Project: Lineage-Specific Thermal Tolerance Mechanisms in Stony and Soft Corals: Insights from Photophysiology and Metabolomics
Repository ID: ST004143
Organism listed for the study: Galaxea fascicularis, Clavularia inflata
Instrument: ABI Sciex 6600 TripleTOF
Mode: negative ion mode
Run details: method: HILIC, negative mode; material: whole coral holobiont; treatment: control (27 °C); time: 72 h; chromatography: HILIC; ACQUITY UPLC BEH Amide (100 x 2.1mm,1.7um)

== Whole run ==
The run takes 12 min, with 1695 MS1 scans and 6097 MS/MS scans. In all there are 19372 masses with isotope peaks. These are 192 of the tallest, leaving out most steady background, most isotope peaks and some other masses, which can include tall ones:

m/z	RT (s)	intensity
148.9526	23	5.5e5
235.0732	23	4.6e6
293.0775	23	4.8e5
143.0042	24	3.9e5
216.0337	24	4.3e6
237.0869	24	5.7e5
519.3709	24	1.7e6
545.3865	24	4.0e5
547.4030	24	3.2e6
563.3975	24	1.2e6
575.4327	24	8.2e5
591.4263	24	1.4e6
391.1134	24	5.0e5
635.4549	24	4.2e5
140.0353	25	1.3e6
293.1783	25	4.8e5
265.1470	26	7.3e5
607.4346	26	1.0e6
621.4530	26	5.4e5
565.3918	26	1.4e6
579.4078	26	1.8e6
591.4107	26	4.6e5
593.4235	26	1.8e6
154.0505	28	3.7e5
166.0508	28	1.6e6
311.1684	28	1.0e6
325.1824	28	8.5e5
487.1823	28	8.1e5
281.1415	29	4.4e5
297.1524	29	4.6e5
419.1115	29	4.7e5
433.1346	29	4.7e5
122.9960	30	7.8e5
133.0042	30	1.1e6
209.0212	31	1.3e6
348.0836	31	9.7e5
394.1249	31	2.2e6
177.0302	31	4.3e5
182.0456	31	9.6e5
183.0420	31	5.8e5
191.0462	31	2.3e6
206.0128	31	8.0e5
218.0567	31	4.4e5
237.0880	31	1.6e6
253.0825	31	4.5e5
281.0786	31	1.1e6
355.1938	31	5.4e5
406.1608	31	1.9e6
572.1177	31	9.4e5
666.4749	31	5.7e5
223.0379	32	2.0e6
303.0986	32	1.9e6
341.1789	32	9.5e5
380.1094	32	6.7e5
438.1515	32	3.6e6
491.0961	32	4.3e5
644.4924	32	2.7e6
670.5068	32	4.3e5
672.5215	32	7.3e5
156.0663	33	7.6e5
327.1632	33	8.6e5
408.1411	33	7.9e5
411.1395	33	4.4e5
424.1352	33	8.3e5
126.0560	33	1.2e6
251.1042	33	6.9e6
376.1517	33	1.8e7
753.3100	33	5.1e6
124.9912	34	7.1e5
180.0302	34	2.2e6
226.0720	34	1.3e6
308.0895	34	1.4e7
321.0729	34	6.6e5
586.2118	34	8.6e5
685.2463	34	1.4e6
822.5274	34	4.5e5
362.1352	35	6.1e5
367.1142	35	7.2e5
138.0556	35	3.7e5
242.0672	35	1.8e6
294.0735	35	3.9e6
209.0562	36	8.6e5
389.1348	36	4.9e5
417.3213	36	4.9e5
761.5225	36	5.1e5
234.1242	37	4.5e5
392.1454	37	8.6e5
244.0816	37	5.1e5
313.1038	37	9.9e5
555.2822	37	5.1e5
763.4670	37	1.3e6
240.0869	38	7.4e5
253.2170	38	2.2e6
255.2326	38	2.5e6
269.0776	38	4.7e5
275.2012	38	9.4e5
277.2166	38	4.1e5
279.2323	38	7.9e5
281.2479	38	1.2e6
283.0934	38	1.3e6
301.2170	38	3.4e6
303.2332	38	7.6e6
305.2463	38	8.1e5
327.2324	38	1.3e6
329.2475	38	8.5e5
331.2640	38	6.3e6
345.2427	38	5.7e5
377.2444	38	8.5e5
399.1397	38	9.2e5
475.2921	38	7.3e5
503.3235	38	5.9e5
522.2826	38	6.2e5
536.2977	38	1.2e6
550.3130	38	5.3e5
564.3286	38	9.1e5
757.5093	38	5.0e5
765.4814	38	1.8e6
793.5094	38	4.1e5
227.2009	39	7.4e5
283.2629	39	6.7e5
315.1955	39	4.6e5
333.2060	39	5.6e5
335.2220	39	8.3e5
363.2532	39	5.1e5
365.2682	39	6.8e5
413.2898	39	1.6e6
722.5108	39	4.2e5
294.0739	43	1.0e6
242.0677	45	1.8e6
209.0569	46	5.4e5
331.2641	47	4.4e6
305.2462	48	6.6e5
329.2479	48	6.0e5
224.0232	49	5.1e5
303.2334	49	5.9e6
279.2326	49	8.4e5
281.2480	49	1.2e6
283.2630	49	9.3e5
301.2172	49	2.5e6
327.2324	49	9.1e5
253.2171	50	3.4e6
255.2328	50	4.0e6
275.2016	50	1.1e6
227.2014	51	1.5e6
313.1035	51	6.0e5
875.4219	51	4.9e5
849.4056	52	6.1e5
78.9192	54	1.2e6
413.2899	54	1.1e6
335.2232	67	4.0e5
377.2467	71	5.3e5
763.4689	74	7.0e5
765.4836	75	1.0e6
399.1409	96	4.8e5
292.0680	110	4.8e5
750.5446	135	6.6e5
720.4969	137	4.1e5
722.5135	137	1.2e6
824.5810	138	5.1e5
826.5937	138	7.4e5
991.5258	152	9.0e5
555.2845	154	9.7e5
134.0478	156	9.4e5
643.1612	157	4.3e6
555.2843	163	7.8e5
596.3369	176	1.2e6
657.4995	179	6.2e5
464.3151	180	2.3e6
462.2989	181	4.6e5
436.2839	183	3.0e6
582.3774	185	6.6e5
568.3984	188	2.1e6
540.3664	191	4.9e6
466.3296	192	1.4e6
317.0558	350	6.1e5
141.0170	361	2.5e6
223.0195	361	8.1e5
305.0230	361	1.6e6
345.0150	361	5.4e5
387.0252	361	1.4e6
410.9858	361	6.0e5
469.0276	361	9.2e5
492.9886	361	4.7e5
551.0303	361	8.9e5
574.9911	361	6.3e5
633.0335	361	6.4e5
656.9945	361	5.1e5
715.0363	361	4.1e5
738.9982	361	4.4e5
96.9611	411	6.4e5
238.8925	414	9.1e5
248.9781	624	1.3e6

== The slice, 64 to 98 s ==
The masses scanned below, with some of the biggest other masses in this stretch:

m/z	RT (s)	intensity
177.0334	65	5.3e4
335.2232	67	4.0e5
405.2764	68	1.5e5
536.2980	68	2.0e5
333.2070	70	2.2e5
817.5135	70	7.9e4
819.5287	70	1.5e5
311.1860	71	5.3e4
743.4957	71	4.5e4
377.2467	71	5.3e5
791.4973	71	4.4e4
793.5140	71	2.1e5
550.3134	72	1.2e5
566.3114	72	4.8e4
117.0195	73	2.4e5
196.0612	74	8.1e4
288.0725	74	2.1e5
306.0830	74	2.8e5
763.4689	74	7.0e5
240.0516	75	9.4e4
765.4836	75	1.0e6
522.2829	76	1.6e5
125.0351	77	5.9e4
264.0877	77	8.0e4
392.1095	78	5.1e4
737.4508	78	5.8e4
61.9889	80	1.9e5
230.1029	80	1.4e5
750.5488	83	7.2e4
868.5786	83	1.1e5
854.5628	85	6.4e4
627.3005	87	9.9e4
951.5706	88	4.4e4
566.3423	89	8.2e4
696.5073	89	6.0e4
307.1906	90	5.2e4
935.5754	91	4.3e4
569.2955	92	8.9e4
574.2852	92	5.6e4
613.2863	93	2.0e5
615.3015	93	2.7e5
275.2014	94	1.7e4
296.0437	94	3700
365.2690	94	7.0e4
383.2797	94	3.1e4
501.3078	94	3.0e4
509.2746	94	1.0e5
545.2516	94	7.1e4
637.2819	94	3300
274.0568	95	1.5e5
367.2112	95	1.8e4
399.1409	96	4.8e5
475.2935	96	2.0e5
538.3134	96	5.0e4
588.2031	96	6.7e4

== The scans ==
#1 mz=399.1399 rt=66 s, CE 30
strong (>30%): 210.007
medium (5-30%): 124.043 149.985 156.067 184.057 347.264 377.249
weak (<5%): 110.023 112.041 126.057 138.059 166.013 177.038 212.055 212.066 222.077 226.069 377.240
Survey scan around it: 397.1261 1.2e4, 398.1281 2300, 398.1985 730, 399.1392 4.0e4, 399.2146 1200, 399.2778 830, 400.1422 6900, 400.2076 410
Not annotated.

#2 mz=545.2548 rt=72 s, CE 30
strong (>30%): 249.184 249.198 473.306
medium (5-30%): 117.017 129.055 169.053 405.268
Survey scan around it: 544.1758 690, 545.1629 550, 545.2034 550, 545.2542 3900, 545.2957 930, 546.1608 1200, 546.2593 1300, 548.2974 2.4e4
Tentatively the lipid MGMG 18:5 (C27H42O9, [M+Cl]-). This ion alone may not settle the call.
Fragment ions: 117.017 C4H5O4-; 129.055 C6H9O3-; 249.184 C16H25O2-; 249.198 C14H30ClO-; 405.268 C24H37O5- loss of C3H5ClO4

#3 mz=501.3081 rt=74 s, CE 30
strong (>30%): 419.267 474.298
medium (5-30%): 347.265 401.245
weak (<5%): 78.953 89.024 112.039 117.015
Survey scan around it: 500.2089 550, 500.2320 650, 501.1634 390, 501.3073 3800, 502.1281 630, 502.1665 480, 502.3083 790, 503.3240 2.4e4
Losses from the precursor: HCN to 474.298. Ranked ion formulas (unconfirmed): C27H41N4O5- 0.11.

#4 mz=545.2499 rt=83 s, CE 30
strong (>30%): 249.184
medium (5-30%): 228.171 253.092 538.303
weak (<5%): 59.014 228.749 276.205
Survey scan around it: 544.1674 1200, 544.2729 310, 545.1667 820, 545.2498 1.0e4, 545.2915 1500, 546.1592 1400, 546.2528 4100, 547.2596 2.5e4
Likely the lipid MGMG 18:5 (C27H42O9, [M+Cl]-). This ion alone may not settle the call.
Fragment ions: 249.184 C16H25O2-; 253.092 C9H17O8-

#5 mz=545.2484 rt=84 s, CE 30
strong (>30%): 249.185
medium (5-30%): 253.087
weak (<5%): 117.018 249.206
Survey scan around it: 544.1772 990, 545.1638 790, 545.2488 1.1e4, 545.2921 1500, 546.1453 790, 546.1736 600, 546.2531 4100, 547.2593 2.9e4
Likely the lipid MGMG 18:5 (C27H42O9, [M+Cl]-). This ion alone may not settle the call.
Fragment ions: 117.018 C4H5O4-; 249.185 C16H25O2-

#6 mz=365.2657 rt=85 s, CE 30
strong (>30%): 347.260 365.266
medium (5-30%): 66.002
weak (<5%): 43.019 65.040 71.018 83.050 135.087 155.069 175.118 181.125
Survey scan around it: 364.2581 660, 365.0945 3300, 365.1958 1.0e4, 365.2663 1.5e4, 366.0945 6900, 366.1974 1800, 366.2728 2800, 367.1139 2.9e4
C22H37O4-; most likely C22H38O4 as [M-H]-. No structure assigned. Likely class: Fatty Acyls. A better scan would help confirm this.
Fragment ions: 347.260 C22H35O3- loss of H2O; 365.266 C22H37O4- (precursor)

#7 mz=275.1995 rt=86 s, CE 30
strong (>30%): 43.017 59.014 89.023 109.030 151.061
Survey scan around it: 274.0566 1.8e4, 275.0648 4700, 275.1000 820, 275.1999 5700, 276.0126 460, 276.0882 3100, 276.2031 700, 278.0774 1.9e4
Ion formula probably C18H27O2-. A better scan would help confirm this. The spectrum may be mixed.
Fragment ions: 43.017 C2H3O-; 59.014 C2H3O2-; 109.030 C6H5O2- loss of C12H22

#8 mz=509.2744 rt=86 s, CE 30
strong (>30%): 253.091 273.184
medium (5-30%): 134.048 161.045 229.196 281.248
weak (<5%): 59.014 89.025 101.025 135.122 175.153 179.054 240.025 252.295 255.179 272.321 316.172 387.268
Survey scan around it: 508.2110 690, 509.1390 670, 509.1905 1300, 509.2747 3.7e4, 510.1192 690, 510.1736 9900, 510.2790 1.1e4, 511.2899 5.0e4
Comes out with scan 4, and together they fit one molecule, C27H42O9, as [M+Cl]- there and [M-H]- here. Likely the lipid MGMG 18:5 (C27H42O9, [M-H]-).
Fragment ions: 161.045 C6H9O5-; 229.196 C17H25-; 253.091 C9H17O8-; 273.184 C18H25O2-; 281.248 C18H33O2-

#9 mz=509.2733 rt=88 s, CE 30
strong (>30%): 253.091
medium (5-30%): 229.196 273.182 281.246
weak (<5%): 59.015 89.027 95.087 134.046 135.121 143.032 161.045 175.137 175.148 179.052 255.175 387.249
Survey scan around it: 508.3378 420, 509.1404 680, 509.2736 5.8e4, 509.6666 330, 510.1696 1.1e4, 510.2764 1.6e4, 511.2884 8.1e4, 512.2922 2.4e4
Comes out with scan 4, and together they fit one molecule, C27H42O9, as [M+Cl]- there and [M-H]- here. Likely the lipid MGMG 18:5 (C27H42O9, [M-H]-).
Fragment ions: 175.148 C13H19-; 229.196 C17H25-; 253.091 C9H17O8-; 281.246 C18H33O2-

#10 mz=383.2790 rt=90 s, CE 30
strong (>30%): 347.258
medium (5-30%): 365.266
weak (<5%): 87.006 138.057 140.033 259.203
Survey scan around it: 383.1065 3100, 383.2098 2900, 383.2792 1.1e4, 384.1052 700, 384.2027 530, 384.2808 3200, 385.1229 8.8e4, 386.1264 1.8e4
C22H39O5-; most likely C22H40O5 as [M-H]-. No structure assigned. Likely class: Fatty Acyls.
Fragment ions: 347.258 C22H35O3- loss of 2 H2O; 365.266 C22H37O4- loss of H2O
Possible structures for C22H40O5 [M-H]- (probability): 0.07 CCCCC(C)CC(O)CCC1C(O)CC(=O)C1CCCCCCC(=O)O (in silico); 0.03 CCCCC(C)(O)CC=CC1C(O)CC(=O)C1CCCCCCC(O)CO; 0.03 CCCCC(C)(C)C(O)CCC1C(O)CC(=O)C1CCCCCCC(=O)O (in silico); 0.87 not listed

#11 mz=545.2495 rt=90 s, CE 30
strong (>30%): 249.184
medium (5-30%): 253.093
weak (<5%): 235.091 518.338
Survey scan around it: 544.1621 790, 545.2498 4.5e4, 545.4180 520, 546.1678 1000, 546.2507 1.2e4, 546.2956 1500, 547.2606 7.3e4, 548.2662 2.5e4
Likely the lipid MGMG 18:5 (C27H42O9, [M+Cl]-). This ion alone may not settle the call.
Fragment ions: 249.184 C16H25O2-; 253.093 C9H17O8-

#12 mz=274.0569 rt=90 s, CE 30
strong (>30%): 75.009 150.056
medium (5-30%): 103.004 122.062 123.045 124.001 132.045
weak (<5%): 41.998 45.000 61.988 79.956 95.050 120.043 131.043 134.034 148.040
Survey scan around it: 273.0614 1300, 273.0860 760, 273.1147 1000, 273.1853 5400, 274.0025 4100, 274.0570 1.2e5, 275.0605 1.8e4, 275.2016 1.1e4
Ranked ion formulas (unconfirmed): C10H12NO8- 0.62. If right, neutral C10H13NO8, [M-H]-. Under C10H12NO8-: assigned ions: 150.056 C8H8NO2-, 132.045 C8H6NO-, 123.045 C7H7O2-, 122.062 C7H8NO-, 103.004 C3H3O4-, 75.009 C2H3O3-, 41.998 CNO-.

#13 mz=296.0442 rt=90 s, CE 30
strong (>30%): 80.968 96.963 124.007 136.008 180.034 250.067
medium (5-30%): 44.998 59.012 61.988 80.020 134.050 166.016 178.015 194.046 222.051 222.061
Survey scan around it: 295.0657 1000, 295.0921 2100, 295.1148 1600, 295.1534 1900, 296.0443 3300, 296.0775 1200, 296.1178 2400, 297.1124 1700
Ranked ion formulas (unconfirmed): C9H16NO6P2- 0.52. Under C9H16NO6P2-: peaks explained: 59.012 C2H3O2-, 44.998 CHO2-. The spectrum may be mixed.

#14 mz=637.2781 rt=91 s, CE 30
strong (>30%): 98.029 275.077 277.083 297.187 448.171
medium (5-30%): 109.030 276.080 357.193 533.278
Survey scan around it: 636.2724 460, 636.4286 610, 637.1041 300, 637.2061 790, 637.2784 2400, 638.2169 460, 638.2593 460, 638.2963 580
Ranked ion formulas (unconfirmed): C32H46O11P- 0.26.

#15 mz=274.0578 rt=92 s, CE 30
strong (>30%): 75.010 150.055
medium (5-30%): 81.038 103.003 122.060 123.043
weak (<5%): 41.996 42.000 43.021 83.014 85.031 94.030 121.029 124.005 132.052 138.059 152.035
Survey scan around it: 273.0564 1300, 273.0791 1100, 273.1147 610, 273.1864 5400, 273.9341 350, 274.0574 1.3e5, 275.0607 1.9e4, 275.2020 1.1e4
Fragments with one fitting formula: 103.003 C3H3O4-, 75.010 C2H3O3-.

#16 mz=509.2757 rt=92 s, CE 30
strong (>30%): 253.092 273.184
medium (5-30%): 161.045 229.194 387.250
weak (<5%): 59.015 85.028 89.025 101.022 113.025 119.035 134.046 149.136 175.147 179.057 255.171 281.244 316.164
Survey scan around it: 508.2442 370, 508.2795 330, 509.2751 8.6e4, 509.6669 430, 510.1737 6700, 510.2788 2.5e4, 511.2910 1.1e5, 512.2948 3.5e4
Appears at about the same time as scan 4, and the two masses fit one molecule, C27H42O9, as [M+Cl]- there and [M-H]- here. Likely the lipid MGMG 18:5 (C27H42O9, [M-H]-).
Fragment ions: 161.045 C6H9O5-; 229.194 C17H25-; 253.092 C9H17O8-; 273.184 C18H25O2-; 387.250 C24H35O4- loss of C3H6O5

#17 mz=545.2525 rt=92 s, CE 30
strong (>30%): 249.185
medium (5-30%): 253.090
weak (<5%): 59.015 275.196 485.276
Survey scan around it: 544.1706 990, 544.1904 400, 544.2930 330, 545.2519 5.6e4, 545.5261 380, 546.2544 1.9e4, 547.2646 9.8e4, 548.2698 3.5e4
Tentatively the lipid MGMG 18:5 (C27H42O9, [M+Cl]-). This ion alone may not settle the call.
Fragment ions: 249.185 C16H25O2-; 253.090 C9H17O8-

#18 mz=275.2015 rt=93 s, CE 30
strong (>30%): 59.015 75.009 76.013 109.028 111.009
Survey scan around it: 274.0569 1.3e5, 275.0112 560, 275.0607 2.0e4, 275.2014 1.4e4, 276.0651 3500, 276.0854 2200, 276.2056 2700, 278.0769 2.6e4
Ion formula probably C18H27O2-. A better scan would help confirm this. Some main peaks are unassigned, so the spectrum may be mixed. The spectrum may be mixed.

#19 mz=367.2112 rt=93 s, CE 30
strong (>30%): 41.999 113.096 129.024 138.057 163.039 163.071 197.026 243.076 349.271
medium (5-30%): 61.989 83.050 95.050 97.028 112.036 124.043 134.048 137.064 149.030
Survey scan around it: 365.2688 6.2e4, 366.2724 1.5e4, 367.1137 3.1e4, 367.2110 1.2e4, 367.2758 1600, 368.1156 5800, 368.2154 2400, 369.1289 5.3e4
Ion formula probably C20H31O6-. Some main peaks are unassigned, so the spectrum may be mixed. The spectrum may be mixed.

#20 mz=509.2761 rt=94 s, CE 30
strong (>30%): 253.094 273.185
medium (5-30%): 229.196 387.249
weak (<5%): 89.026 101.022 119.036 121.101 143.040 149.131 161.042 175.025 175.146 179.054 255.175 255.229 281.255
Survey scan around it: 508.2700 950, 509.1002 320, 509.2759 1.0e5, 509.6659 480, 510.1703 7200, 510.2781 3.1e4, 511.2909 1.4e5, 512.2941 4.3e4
Appears at about the same time as scan 4, and the two masses fit one molecule, C27H42O9, as [M+Cl]- there and [M-H]- here. Likely the lipid MGMG 18:5 (C27H42O9, [M-H]-).
Fragment ions: 229.196 C17H25-; 253.094 C9H17O8-; 273.185 C18H25O2-; 387.249 C24H35O4- loss of C3H6O5

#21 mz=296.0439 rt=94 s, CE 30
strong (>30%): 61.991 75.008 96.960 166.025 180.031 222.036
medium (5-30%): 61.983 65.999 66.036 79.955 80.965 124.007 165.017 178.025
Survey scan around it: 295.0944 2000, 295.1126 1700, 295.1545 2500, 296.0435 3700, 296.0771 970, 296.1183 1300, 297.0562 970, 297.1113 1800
Fragments with one fitting formula: 75.008 C2H3O3-, 66.036 C4H4N-. Ranked ion formulas (unconfirmed): C9H14NO8S- 0.18.

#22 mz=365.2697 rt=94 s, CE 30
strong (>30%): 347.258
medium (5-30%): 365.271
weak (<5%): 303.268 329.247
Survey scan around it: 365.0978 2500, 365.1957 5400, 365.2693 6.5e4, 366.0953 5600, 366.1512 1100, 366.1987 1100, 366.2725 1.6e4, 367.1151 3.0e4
Comes out with scan 10, and together they fit one molecule, C22H40O5, as [M-H]- there and [M-H-H2O]- here. So this ion is probably C22H37O4-.
Fragment ions: 329.247 C22H33O2- loss of 2 H2O; 347.258 C22H35O3- loss of H2O; 365.271 C22H37O4- (precursor)

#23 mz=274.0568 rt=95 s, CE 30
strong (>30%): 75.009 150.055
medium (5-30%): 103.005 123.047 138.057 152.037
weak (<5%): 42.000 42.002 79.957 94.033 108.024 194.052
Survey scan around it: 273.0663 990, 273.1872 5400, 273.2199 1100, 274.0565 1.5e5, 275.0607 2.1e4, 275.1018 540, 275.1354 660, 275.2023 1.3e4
Ranked ion formulas (unconfirmed): C10H12NO8- 0.74; C11H16NO3S2- 0.17; C14H12NO3S- 0.08. If right, neutral C10H13NO8, [M-H]-. Under C10H12NO8-: fragment formulas: 152.037 C7H6NO3-, 150.055 C8H8NO2-, 138.057 C7H8NO2-, 123.047 C7H7O2-, 103.005 C3H3O4-, 75.009 C2H3O3-.

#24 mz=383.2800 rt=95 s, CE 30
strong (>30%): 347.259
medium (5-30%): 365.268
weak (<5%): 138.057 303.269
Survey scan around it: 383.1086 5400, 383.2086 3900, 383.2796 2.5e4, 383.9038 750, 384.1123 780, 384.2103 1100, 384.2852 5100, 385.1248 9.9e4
C22H39O5-; most likely C22H40O5 as [M-H]-. No structure assigned. Likely class: Fatty Acyls.
Fragment ions: 347.259 C22H35O3- loss of 2 H2O; 365.268 C22H37O4- loss of H2O
Possible structures for C22H40O5 [M-H]- (probability): 0.07 CCCCC(C)(O)CC=CC1C(O)CC(=O)C1CCCCCCC(O)CO; 0.04 CCCCC(C)CC(O)CCC1C(O)CC(=O)C1CCCCCCC(=O)O (in silico); 0.89 not listed

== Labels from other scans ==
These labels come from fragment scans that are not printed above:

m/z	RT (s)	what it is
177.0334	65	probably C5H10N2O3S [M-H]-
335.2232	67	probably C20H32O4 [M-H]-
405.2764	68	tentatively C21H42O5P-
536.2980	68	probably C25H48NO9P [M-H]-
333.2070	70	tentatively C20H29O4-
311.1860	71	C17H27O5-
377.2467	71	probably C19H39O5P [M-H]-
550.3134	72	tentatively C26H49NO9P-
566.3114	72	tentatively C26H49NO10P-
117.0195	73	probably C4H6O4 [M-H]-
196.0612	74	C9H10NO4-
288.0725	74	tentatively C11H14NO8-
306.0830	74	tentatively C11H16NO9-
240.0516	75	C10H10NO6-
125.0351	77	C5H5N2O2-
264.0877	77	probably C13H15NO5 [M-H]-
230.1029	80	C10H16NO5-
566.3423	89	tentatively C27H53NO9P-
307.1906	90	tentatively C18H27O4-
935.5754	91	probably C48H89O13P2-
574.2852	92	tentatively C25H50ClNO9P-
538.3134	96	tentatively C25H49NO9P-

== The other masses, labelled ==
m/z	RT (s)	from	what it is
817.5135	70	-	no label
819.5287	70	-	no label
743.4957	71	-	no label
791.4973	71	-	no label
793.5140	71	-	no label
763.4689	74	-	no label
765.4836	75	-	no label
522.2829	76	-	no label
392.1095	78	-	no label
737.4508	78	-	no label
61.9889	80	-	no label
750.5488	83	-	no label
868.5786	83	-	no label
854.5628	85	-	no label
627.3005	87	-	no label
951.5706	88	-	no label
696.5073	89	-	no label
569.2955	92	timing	probably [M+CH3COO]- of the molecule that gives 509.2746 (likely MGMG 18:5)
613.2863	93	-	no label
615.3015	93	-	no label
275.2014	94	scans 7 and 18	tentatively C18H27O2- (the spectrum may be mixed)
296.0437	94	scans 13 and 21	no label
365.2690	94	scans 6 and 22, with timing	probably [M-H-H2O]- of the molecule that gives 383.2797 (C22H40O5)
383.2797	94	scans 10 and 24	probably C22H40O5 [M-H]-
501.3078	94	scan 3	no label
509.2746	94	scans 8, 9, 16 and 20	likely MGMG 18:5, C27H42O9 [M-H]-
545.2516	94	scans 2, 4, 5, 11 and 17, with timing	probably [M+Cl]- of the molecule that gives 509.2746 (likely MGMG 18:5)
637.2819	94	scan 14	no label
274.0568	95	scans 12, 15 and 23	no label
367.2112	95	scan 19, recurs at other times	tentatively C20H31O6- (the spectrum may be mixed) (perhaps background, or a peak's tail)
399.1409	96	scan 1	no label
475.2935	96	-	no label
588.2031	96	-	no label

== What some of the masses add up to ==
- At 94 s, 3 masses probably come from one molecule, likely MGMG 18:5 (C27H42O9): 509.2746 [M-H]-, 569.2955 [M+CH3COO]- and 545.2516 [M+Cl]-.
- At 94 s, 2 masses probably come from one molecule, C22H40O5: 383.2797 [M-H]- and 365.2690 [M-H-H2O]-.